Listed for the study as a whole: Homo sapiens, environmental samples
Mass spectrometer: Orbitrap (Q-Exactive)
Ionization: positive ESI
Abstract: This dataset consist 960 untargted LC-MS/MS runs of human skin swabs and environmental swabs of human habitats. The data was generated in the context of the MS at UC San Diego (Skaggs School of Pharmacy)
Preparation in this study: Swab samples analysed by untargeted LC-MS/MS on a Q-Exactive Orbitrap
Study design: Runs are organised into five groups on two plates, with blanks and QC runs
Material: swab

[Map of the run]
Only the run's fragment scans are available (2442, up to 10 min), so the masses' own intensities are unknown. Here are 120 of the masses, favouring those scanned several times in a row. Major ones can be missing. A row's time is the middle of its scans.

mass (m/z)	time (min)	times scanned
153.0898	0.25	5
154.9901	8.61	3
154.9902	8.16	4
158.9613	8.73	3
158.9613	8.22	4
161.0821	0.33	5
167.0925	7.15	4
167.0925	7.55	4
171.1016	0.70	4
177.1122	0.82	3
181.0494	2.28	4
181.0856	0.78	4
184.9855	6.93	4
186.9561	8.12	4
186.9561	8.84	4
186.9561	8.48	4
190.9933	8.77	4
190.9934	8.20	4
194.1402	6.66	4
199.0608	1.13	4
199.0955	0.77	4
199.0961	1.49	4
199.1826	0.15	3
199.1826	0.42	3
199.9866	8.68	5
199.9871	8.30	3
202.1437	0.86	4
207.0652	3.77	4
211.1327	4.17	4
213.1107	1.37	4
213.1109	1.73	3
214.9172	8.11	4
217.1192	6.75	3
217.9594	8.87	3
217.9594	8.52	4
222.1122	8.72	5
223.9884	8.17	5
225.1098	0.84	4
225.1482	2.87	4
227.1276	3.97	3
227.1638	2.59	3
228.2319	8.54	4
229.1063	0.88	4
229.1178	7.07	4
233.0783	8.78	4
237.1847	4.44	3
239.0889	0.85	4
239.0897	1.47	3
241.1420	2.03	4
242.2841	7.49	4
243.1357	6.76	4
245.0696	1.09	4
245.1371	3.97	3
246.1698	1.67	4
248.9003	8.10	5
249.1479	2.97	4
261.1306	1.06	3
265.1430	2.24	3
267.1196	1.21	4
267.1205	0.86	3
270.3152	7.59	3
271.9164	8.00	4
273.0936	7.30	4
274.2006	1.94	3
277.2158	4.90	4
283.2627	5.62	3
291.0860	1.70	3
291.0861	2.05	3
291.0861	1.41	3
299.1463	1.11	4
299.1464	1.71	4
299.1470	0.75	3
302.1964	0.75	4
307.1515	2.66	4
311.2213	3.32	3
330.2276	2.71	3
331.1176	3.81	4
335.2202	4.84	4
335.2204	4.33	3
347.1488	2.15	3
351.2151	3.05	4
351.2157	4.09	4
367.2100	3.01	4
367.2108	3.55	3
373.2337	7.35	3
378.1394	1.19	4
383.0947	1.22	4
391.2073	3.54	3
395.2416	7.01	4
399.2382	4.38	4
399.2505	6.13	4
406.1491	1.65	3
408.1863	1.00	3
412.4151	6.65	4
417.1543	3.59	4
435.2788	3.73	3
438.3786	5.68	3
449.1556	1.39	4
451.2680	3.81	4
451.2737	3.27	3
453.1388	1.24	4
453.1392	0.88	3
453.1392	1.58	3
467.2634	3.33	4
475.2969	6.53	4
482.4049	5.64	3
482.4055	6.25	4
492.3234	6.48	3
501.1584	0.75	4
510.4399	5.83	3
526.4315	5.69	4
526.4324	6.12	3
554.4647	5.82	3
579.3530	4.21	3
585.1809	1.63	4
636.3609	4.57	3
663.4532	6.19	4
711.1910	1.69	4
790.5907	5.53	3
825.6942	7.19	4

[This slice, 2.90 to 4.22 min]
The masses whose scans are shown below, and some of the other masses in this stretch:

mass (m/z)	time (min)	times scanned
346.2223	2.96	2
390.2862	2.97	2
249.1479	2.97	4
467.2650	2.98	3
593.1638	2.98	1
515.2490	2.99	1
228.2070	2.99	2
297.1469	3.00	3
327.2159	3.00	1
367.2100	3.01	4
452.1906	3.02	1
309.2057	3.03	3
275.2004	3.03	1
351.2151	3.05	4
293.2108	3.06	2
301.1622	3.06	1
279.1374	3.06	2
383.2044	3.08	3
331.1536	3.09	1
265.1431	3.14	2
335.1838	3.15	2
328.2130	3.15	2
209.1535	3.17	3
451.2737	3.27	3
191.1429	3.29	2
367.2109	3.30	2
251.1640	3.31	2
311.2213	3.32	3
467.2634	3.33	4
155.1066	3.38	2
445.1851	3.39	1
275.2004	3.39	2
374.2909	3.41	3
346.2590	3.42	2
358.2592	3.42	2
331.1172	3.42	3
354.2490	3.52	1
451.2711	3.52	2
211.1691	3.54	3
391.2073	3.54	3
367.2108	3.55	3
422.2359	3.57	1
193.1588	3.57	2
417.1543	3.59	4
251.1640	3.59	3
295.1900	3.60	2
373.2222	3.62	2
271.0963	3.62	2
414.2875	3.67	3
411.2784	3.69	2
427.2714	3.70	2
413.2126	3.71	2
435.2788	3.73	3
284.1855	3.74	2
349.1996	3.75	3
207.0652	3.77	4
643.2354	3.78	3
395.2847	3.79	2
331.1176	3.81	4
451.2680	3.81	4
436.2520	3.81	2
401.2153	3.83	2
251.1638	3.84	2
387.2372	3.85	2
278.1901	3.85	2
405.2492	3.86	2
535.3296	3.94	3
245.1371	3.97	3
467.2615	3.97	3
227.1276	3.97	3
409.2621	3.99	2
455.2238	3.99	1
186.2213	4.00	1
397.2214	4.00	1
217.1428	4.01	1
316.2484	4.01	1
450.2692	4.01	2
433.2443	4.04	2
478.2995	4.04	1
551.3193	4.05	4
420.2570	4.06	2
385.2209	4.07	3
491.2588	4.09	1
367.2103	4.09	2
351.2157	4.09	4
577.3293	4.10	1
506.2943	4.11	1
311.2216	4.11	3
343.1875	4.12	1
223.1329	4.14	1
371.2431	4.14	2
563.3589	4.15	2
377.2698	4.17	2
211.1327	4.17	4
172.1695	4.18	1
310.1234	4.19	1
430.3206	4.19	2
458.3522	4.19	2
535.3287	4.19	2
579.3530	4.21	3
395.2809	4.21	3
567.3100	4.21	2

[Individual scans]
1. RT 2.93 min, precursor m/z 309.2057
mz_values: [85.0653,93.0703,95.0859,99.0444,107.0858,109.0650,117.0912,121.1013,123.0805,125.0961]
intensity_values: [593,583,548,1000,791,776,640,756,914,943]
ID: Ion formula C18H29O4+; adduct and structure open. (p = 1.00).
Peaks: 85.0653 = C5H9O+; 93.0703 = C7H9+; 95.0859 = C7H11+; 99.0444 = C5H7O2+; 107.0858 = C8H11+; 109.0650 = C7H9O+; 117.0912 = C6H13O2+

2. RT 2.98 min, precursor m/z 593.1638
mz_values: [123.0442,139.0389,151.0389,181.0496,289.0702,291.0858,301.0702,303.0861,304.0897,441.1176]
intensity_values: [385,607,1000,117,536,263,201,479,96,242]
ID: C31H29O12+; most likely C31H28O12 as [M+H]+. No structure assigned. (p = 0.98). Likely class: Flavonoids.
Possible structures for C31H28O12 [M+H]+ (probability): 8,8'-Methylenebiscatechin, Oc1ccc(C2Oc3c(Cc4c(O)cc(O)c5c4OC(c4ccc(O)c(O)c4)C(O)C5)c(O)cc(O)c3CC2O)cc1O 0.10; Oc1ccc(C2Oc3cc(O)c(Cc4c(O)cc(O)c5c4OC(c4ccc(O)c(O)c4)C(O)C5)c(O)c3CC2O)cc1O 0.09; Oc1ccc(C2Oc3cc(O)c(Cc4c(O)cc5c(c4O)CC(O)C(c4ccc(O)c(O)c4)O5)c(O)c3CC2O)cc1O 0.08; other 0.73
Peaks: 123.0442 = C7H7O2+; 139.0389 = C7H7O3+; 151.0389 = C8H7O3+; 181.0496 = C9H9O4+; 289.0702 = C15H13O6+; 291.0858 = C15H15O6+; 301.0702 = C16H13O6+; 303.0861 = C16H15O6+; 441.1176 = C23H21O9+

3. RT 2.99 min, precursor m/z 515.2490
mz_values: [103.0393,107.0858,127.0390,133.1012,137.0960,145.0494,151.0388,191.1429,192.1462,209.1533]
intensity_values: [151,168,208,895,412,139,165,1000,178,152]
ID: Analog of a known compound (CC1=C(C=CC(C)OC2OC(CO)C(O)C(O)C2OC2OCC(O)(CO)C2O)C(C)(C)CC(=O)C1); mass difference +12.0000, +C. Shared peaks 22, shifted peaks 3. That gives C25H38O11 ([M+H]+). The scaffold is a hypothesis.
Peaks: 107.0858 = C8H11+; 137.0960 = C9H13O+; 145.0494 = C6H9O4+; 191.1429 = C13H19O+; 209.1533 = C13H21O2+

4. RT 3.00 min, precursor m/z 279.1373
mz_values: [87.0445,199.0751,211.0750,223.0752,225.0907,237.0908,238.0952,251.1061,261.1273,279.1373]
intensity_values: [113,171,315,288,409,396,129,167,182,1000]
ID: Ion formula C19H19O2+; adduct and structure open. (p = 1.00).
Peaks: 87.0445 = C4H7O2+; 199.0751 = C13H11O2+ loss of C6H8; 211.0750 = C14H11O2+ loss of C5H8; 223.0752 = C15H11O2+ loss of C4H8; 225.0907 = C15H13O2+ loss of C4H6; 237.0908 = C16H13O2+ loss of C3H6; 251.1061 = C17H15O2+ loss of C2H4; 261.1273 = C19H17O+ loss of H2O; 279.1373 = precursor

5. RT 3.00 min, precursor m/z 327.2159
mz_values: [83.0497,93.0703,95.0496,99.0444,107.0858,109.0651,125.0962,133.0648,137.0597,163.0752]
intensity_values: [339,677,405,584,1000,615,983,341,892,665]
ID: C18H31O5+; most likely C18H30O5 as [M+H]+. No structure assigned. (p = 0.95).
Peaks: 83.0497 = C5H7O+; 93.0703 = C7H9+; 95.0496 = C6H7O+; 99.0444 = C5H7O2+; 107.0858 = C8H11+; 109.0651 = C7H9O+; 133.0648 = C9H9O+; 137.0597 = C8H9O2+; 163.0752 = C10H11O2+

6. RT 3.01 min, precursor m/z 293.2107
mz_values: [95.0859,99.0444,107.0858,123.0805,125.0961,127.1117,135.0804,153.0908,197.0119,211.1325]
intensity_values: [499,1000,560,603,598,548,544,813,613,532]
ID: Ion formula C18H29O3+; adduct and structure open. (p = 1.00).
Peaks: 95.0859 = C7H11+; 99.0444 = C5H7O2+; 107.0858 = C8H11+; 127.1117 = C8H15O+; 211.1325 = C12H19O3+ loss of C6H10

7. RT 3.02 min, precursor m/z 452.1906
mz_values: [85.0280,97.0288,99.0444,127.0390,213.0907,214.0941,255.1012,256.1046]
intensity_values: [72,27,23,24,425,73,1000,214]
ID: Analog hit: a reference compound | COc1c(CCC(=O)O)cccc1OC1OC(CO)C(O)C(O)C1O | [M+NH4]+ | delta +76.0313 | +C6H4. 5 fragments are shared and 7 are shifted. So [M+NH4]+ of C22H26O9. The formula is firmer than the structure.
Peaks: 85.0280 = C4H5O2+; 97.0288 = C5H5O2+; 127.0390 = C6H7O3+; 213.0907 = C14H13O2+; 255.1012 = C16H15O3+

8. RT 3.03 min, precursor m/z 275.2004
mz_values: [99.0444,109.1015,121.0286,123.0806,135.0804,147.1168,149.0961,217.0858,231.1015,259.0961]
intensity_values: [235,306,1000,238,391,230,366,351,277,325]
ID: C18H27O2+; most likely C18H26O2 as [M+H]+. No structure assigned. (p = 0.97).
Peaks: 99.0444 = C5H7O2+; 109.1015 = C8H13+; 121.0286 = C7H5O2+; 147.1168 = C11H15+

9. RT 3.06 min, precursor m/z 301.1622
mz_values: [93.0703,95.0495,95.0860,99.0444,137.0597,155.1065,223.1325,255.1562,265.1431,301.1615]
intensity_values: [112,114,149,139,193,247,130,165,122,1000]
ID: Neutral losses: CH2O2 to 255.1562. Fragments with one fitting formula: 99.0444 C5H7O2+, 95.0860 C7H11+, 95.0495 C6H7O+, 93.0703 C7H9+. Ranked ion formulas (unconfirmed): C13H26NaO6+, score 0.10. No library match.

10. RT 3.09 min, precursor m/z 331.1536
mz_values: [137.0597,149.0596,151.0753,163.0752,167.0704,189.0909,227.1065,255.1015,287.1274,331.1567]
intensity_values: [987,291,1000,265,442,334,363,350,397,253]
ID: C19H23O5+; most likely C19H22O5 as [M+H]+. No structure assigned. (p = 0.95).
Peaks: 137.0597 = C8H9O2+; 149.0596 = C9H9O2+; 151.0753 = C9H11O2+; 163.0752 = C10H11O2+; 167.0704 = C9H11O3+; 189.0909 = C12H13O2+; 227.1065 = C15H15O2+; 255.1015 = C16H15O3+ loss of C3H8O2; 287.1274 = C17H19O4+ loss of C2H4O; 331.1567 = precursor

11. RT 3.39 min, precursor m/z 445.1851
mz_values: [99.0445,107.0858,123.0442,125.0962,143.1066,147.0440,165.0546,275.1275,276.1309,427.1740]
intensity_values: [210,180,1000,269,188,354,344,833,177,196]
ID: Level 4: C24H29O8+.
Peaks: 99.0445 = C5H7O2+; 107.0858 = C8H11+; 123.0442 = C7H7O2+; 143.1066 = C8H15O2+; 147.0440 = C9H7O2+; 165.0546 = C9H9O3+; 275.1275 = C16H19O4+; 427.1740 = C24H27O7+ loss of H2O

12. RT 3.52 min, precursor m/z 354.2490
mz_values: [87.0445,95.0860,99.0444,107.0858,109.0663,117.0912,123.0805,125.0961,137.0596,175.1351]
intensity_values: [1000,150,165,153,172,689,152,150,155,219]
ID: Fragments with one fitting formula: 117.0912 C6H13O2+, 107.0858 C8H11+, 99.0444 C5H7O2+, 95.0860 C7H11+, 87.0445 C4H7O2+. Ranked ion formulas (unconfirmed): C16H36NO7+, score 0.47. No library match.

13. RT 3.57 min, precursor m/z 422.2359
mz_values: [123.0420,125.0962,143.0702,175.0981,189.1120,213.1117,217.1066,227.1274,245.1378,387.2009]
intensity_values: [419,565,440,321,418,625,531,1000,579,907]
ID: Ion formula C19H36NO9+; adduct and structure open. (p = 1.00). Likely class: Glycerolipids.
Peaks: 143.0702 = C7H11O3+; 175.0981 = C11H13NO+•; 189.1120 = C9H17O4+; 213.1117 = C11H17O4+; 217.1066 = C10H17O5+; 227.1274 = C12H19O4+; 245.1378 = C12H21O5+; 387.2009 = C19H31O8+ loss of H2O + NH3

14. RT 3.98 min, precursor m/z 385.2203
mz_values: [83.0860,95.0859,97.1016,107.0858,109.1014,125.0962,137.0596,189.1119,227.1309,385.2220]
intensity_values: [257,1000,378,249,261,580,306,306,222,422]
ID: Tentative composition C20H33O7+. This ion alone may not settle the call. (p = 0.50).
Peaks: 83.0860 = C6H11+; 95.0859 = C7H11+; 97.1016 = C7H13+; 107.0858 = C8H11+; 109.1014 = C8H13+; 137.0596 = C8H9O2+; 189.1119 = C9H17O4+; 385.2220 = precursor

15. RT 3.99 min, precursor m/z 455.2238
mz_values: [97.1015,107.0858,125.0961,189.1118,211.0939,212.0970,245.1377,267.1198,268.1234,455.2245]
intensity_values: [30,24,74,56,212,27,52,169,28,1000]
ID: Tentative composition C21H36NaO9+.
Peaks: 97.1015 = C7H13+; 107.0858 = C8H11+; 189.1118 = C9H17O4+; 211.0939 = C9H16NaO4+; 245.1377 = C12H21O5+; 267.1198 = C12H20NaO5+; 455.2245 = precursor

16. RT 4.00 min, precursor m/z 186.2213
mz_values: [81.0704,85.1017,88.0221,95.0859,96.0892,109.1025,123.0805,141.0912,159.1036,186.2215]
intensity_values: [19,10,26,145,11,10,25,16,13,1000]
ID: Ion formula C12H28N+; adduct and structure open. May be an in-source fragment.

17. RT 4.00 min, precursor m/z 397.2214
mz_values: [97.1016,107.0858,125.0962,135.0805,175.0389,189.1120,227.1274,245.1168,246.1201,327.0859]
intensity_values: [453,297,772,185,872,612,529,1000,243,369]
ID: Fragments with one fitting formula: 107.0858 C8H11+, 97.1016 C7H13+. No formula scored well. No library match.

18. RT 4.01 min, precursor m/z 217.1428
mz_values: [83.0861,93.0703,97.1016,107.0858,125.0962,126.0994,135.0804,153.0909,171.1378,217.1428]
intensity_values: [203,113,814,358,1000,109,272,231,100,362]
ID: Tentatively azelaic acid monoethyl ester, CCOC(=O)CCCCCCCC(=O)O (C11H20O4, [M+H]+). (p = 0.55).
Possible structures for C11H20O4 [M+H]+ (probability): azelaic acid monoethyl ester, CCOC(=O)CCCCCCCC(=O)O 0.55; Undecanedioic acid, O=C(O)CCCCCCCCCC(=O)O 0.03; other 0.42
Peaks: 83.0861 = C6H11+; 93.0703 = C7H9+; 97.1016 = C7H13+; 107.0858 = C8H11+; 171.1378 = C10H19O2+ loss of CH2O2; 217.1428 = precursor

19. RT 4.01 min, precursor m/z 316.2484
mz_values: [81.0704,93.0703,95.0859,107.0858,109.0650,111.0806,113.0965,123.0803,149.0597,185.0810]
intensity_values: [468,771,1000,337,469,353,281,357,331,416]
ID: C17H34NO4+; most likely C17H30O4 as [M+NH4]+. No structure assigned. (p = 0.79).
Peaks: 81.0704 = C6H9+; 93.0703 = C7H9+; 95.0859 = C7H11+; 107.0858 = C8H11+; 109.0650 = C7H9O+; 111.0806 = C7H11O+; 113.0965 = C7H13O+; 149.0597 = C9H9O2+

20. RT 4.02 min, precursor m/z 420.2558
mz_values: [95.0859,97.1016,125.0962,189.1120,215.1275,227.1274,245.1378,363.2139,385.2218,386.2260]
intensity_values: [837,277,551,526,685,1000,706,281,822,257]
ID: Fragments with one fitting formula: 97.1016 C7H13+, 95.0859 C7H11+. No formula scored well. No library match.

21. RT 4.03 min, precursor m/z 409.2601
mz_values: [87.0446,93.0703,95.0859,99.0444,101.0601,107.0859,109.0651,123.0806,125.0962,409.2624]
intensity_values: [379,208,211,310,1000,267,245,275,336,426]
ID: Fragments with one fitting formula: 109.0651 C7H9O+, 107.0859 C8H11+, 101.0601 C5H9O2+, 99.0444 C5H7O2+, 95.0859 C7H11+, 93.0703 C7H9+, 87.0446 C4H7O2+. Ranked ion formulas (unconfirmed): C24H33N4O2+, score 0.12. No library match.

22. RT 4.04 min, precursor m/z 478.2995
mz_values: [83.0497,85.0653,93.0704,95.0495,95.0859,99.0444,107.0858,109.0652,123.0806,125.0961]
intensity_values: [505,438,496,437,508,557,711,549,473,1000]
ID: Tentative composition C23H44NO9+. (p = 0.58).
Peaks: 83.0497 = C5H7O+; 85.0653 = C5H9O+; 93.0704 = C7H9+; 95.0495 = C6H7O+; 95.0859 = C7H11+; 99.0444 = C5H7O2+; 107.0858 = C8H11+; 109.0652 = C7H9O+

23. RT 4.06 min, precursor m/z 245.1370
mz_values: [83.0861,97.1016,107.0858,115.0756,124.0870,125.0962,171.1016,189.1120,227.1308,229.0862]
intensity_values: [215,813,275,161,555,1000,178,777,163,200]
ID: Fragments with one fitting formula: 171.1016 C9H15O3+, 124.0870 C6H10N3+, 115.0756 C6H11O2+, 107.0858 C8H11+, 97.1016 C7H13+, 83.0861 C6H11+. No formula scored well. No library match. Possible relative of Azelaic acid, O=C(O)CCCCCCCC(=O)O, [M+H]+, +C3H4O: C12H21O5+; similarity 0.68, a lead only.

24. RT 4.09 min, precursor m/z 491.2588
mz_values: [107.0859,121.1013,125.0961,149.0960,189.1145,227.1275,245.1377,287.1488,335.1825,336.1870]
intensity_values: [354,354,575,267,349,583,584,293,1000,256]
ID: Tentative composition C25H40NaO8+. A better scan would help confirm this. (p = 0.71).
Peaks: 107.0859 = C8H11+; 227.1275 = C12H19O4+; 245.1377 = C12H21O5+; 287.1488 = C14H23O6+; 335.1825 = C17H28NaO5+

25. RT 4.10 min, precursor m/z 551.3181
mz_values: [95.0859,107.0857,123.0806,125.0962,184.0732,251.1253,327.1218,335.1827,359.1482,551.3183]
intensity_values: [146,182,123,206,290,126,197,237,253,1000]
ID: Fragments with one fitting formula: 107.0857 C8H11+, 95.0859 C7H11+. No formula scored well. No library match.

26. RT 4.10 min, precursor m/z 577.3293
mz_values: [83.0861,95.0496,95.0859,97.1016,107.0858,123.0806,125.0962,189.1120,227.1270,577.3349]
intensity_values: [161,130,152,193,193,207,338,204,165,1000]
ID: Fragments with one fitting formula: 107.0858 C8H11+, 97.1016 C7H13+, 95.0859 C7H11+, 95.0496 C6H7O+, 83.0861 C6H11+. Ranked ion formulas (unconfirmed): C31H49N2O6S+, score 0.38. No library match.

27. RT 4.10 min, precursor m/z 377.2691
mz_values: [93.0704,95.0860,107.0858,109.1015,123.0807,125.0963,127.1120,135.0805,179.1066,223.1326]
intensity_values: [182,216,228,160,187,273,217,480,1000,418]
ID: Tentative composition C23H37O4+. (p = 0.72).
Peaks: 93.0704 = C7H9+; 95.0860 = C7H11+; 107.0858 = C8H11+; 109.1015 = C8H13+; 127.1120 = C8H15O+; 179.1066 = C11H15O2+; 223.1326 = C13H19O3+

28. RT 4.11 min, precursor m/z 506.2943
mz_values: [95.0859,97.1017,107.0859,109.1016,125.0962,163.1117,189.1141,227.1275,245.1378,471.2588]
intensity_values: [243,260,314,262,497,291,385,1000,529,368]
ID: Tentative composition C24H44NO10+. (p = 0.88).
Peaks: 95.0859 = C7H11+; 97.1017 = C7H13+; 107.0859 = C8H11+; 109.1016 = C8H13+; 163.1117 = C11H15O+; 189.1141 = C12H15NO+•; 227.1275 = C12H19O4+; 245.1378 = C12H21O5+; 471.2588 = C24H39O9+ loss of H2O + NH3

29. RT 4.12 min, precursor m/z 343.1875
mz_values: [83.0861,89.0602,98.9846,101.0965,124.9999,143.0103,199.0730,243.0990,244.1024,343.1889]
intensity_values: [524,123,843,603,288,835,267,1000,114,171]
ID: Tentatively bis(2-butoxyethyl) 2-hydroxyethyl phosphate, CCCCOCCOP(=O)(OCCO)OCCOCCCC (C14H31O7P, [M+H]+). (p = 0.60). Likely class: Organic phosphoric acids and derivatives.
Possible structures for C14H31O7P [M+H]+ (probability): bis(2-butoxyethyl) 2-hydroxyethyl phosphate, CCCCOCCOP(=O)(OCCO)OCCOCCCC 0.60; CCCCOCCOCCOP(=O)(O)OCCOCCCC (in silico) 0.05; other 0.35
Peaks: 83.0861 = C6H11+; 89.0602 = C4H9O2+; 98.9846 = H4O4P+; 101.0965 = C6H13O+; 124.9999 = C2H6O4P+; 143.0103 = C2H8O5P+; 199.0730 = C6H16O5P+; 243.0990 = C8H20O6P+; 343.1889 = precursor

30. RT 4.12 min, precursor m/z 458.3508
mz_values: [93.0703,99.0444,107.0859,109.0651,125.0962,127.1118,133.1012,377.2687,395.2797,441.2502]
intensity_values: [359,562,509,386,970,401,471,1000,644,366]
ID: Fragments with one fitting formula: 127.1118 C8H15O+, 109.0651 C7H9O+, 107.0859 C8H11+, 99.0444 C5H7O2+, 93.0703 C7H9+. No formula scored well. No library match.

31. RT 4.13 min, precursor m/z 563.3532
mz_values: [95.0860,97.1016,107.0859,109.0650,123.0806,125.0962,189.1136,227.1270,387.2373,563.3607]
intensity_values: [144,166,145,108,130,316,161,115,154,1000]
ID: Fragments with one fitting formula: 109.0650 C7H9O+, 107.0859 C8H11+, 97.1016 C7H13+, 95.0860 C7H11+. No formula scored well. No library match.

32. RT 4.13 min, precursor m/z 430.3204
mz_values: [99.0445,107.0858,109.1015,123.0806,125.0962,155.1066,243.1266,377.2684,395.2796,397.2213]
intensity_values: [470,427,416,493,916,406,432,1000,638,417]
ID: Fragments with one fitting formula: 155.1066 C9H15O2+, 109.1015 C8H13+, 107.0858 C8H11+, 99.0445 C5H7O2+. No formula scored well. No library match.

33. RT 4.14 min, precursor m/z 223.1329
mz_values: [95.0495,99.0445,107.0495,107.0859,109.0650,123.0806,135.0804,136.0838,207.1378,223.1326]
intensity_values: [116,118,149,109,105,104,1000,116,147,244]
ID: Ion formula C13H19O3+; adduct and structure open. (p = 1.00).
Peaks: 95.0495 = C6H7O+; 99.0445 = C5H7O2+; 107.0495 = C7H7O+; 107.0859 = C8H11+; 109.0650 = C7H9O+; 223.1326 = precursor

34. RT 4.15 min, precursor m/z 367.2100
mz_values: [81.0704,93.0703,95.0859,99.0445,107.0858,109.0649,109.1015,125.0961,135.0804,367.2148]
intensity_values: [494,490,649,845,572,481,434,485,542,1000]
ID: Fragments with one fitting formula: 109.1015 C8H13+, 109.0649 C7H9O+, 107.0858 C8H11+, 99.0445 C5H7O2+, 95.0859 C7H11+, 93.0703 C7H9+, 81.0704 C6H9+. Ranked ion formulas (unconfirmed): C20H31O6+, score 0.38. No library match. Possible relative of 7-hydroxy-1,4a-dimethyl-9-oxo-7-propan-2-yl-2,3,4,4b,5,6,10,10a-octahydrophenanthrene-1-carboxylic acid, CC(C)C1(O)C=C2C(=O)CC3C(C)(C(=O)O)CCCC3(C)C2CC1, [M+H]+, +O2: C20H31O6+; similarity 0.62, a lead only.

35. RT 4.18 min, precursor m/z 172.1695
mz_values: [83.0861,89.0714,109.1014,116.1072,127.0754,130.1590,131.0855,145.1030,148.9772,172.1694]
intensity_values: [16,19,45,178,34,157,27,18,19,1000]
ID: C10H22NO+; most likely C10H21NO as [M+H]+. No structure assigned. (p = 0.98).
Peaks: 83.0861 = C6H11+ loss of C4H11NO; 109.1014 = C8H13+; 116.1072 = C6H14NO+ loss of C4H8; 130.1590 = C8H20N+ loss of C2H2O; 172.1694 = precursor

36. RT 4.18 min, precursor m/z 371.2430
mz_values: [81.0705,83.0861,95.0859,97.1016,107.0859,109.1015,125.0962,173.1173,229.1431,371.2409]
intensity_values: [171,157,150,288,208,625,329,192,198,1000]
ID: Tentative composition C20H35O6+. A better scan would help confirm this. (p = 0.73).
Peaks: 81.0705 = C6H9+; 83.0861 = C6H11+; 95.0859 = C7H11+; 97.1016 = C7H13+; 107.0859 = C8H11+; 109.1015 = C8H13+; 173.1173 = C9H17O3+; 229.1431 = C12H21O4+; 371.2409 = precursor

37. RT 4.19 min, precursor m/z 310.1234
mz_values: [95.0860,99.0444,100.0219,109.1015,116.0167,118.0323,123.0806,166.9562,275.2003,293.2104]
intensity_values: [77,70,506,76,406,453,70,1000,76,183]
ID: Fragments with one fitting formula: 109.1015 C8H13+, 99.0444 C5H7O2+, 95.0860 C7H11+. No formula scored well. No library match.

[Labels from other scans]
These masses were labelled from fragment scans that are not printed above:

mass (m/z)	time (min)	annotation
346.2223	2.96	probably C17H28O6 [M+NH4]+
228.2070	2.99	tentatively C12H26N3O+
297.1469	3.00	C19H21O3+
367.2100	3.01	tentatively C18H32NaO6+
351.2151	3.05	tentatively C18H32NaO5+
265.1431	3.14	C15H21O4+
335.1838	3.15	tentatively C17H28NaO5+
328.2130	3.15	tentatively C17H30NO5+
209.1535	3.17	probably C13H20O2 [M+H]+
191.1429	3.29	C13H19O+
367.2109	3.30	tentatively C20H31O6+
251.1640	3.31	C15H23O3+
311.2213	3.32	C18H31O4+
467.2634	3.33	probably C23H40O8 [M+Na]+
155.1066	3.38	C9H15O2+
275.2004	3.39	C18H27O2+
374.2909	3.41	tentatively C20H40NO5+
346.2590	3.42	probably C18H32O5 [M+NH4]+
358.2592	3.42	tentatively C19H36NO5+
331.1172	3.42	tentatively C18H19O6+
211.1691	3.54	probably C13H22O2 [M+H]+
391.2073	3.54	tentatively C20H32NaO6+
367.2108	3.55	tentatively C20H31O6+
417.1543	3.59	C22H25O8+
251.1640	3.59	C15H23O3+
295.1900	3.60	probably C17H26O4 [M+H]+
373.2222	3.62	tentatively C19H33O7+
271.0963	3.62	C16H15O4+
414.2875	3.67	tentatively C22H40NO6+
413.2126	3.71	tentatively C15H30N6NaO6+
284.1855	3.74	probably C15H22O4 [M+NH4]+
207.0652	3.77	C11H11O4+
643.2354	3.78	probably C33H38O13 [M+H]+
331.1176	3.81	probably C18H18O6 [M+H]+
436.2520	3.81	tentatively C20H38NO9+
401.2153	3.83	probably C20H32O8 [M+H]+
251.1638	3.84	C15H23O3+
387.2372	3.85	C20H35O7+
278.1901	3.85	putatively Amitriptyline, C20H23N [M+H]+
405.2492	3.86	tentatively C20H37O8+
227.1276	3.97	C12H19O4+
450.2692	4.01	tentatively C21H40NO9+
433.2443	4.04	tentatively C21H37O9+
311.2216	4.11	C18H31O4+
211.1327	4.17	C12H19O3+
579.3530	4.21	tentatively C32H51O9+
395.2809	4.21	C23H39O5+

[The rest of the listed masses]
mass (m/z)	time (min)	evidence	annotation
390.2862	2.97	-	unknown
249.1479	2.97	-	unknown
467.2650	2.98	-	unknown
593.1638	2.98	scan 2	probably C31H28O12 [M+H]+
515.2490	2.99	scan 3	probably C25H38O11 [M+H]+
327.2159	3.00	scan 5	probably C18H30O5 [M+H]+
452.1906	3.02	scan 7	probably C22H26O9 [M+NH4]+
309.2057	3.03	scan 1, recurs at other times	C18H29O4+ (perhaps background, or a peak's tail)
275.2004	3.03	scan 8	probably C18H26O2 [M+H]+
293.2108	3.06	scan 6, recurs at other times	C18H29O3+ (perhaps background, or a peak's tail)
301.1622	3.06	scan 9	unknown
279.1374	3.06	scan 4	C19H19O2+
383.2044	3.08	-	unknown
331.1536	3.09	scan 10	probably C19H22O5 [M+H]+
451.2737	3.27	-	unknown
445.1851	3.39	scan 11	C24H29O8+
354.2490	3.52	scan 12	unknown
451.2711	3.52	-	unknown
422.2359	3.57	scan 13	C19H36NO9+
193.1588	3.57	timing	probably [M+H-H2O]+ of the molecule that gives 211.1691 (C13H22O2)
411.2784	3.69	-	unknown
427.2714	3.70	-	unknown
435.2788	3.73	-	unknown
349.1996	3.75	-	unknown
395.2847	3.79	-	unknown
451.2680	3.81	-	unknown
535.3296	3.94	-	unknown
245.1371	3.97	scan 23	unknown
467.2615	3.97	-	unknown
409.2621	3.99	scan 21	unknown
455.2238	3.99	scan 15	tentatively C21H36NaO9+
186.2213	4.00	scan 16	probably C12H28N+
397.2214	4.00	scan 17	unknown
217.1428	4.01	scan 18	tentatively azelaic acid monoethyl ester, C11H20O4 [M+H]+
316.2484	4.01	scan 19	probably C17H30O4 [M+NH4]+
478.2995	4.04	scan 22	tentatively C23H44NO9+
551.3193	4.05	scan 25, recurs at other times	unknown (perhaps background, or a peak's tail)
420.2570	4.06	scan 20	unknown
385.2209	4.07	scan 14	tentatively C20H33O7+
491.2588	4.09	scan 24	tentatively C25H40NaO8+
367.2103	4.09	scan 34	unknown
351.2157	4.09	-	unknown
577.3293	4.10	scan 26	unknown
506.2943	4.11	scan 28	tentatively C24H44NO10+
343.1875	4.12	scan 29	tentatively bis(2-butoxyethyl) 2-hydroxyethyl phosphate, C14H31O7P [M+H]+, usually a lab contaminant
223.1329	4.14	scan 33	C13H19O3+
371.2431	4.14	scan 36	tentatively C20H35O6+
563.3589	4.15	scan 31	unknown
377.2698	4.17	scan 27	tentatively C23H37O4+
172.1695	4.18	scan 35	probably C10H21NO [M+H]+
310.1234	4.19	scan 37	unknown
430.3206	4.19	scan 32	unknown
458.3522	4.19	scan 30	unknown
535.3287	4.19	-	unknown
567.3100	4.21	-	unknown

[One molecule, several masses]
- At 3.54 min, 2 masses probably come from one molecule, C13H22O2: 211.1691 [M+H]+ and 193.1588 [M+H-H2O]+.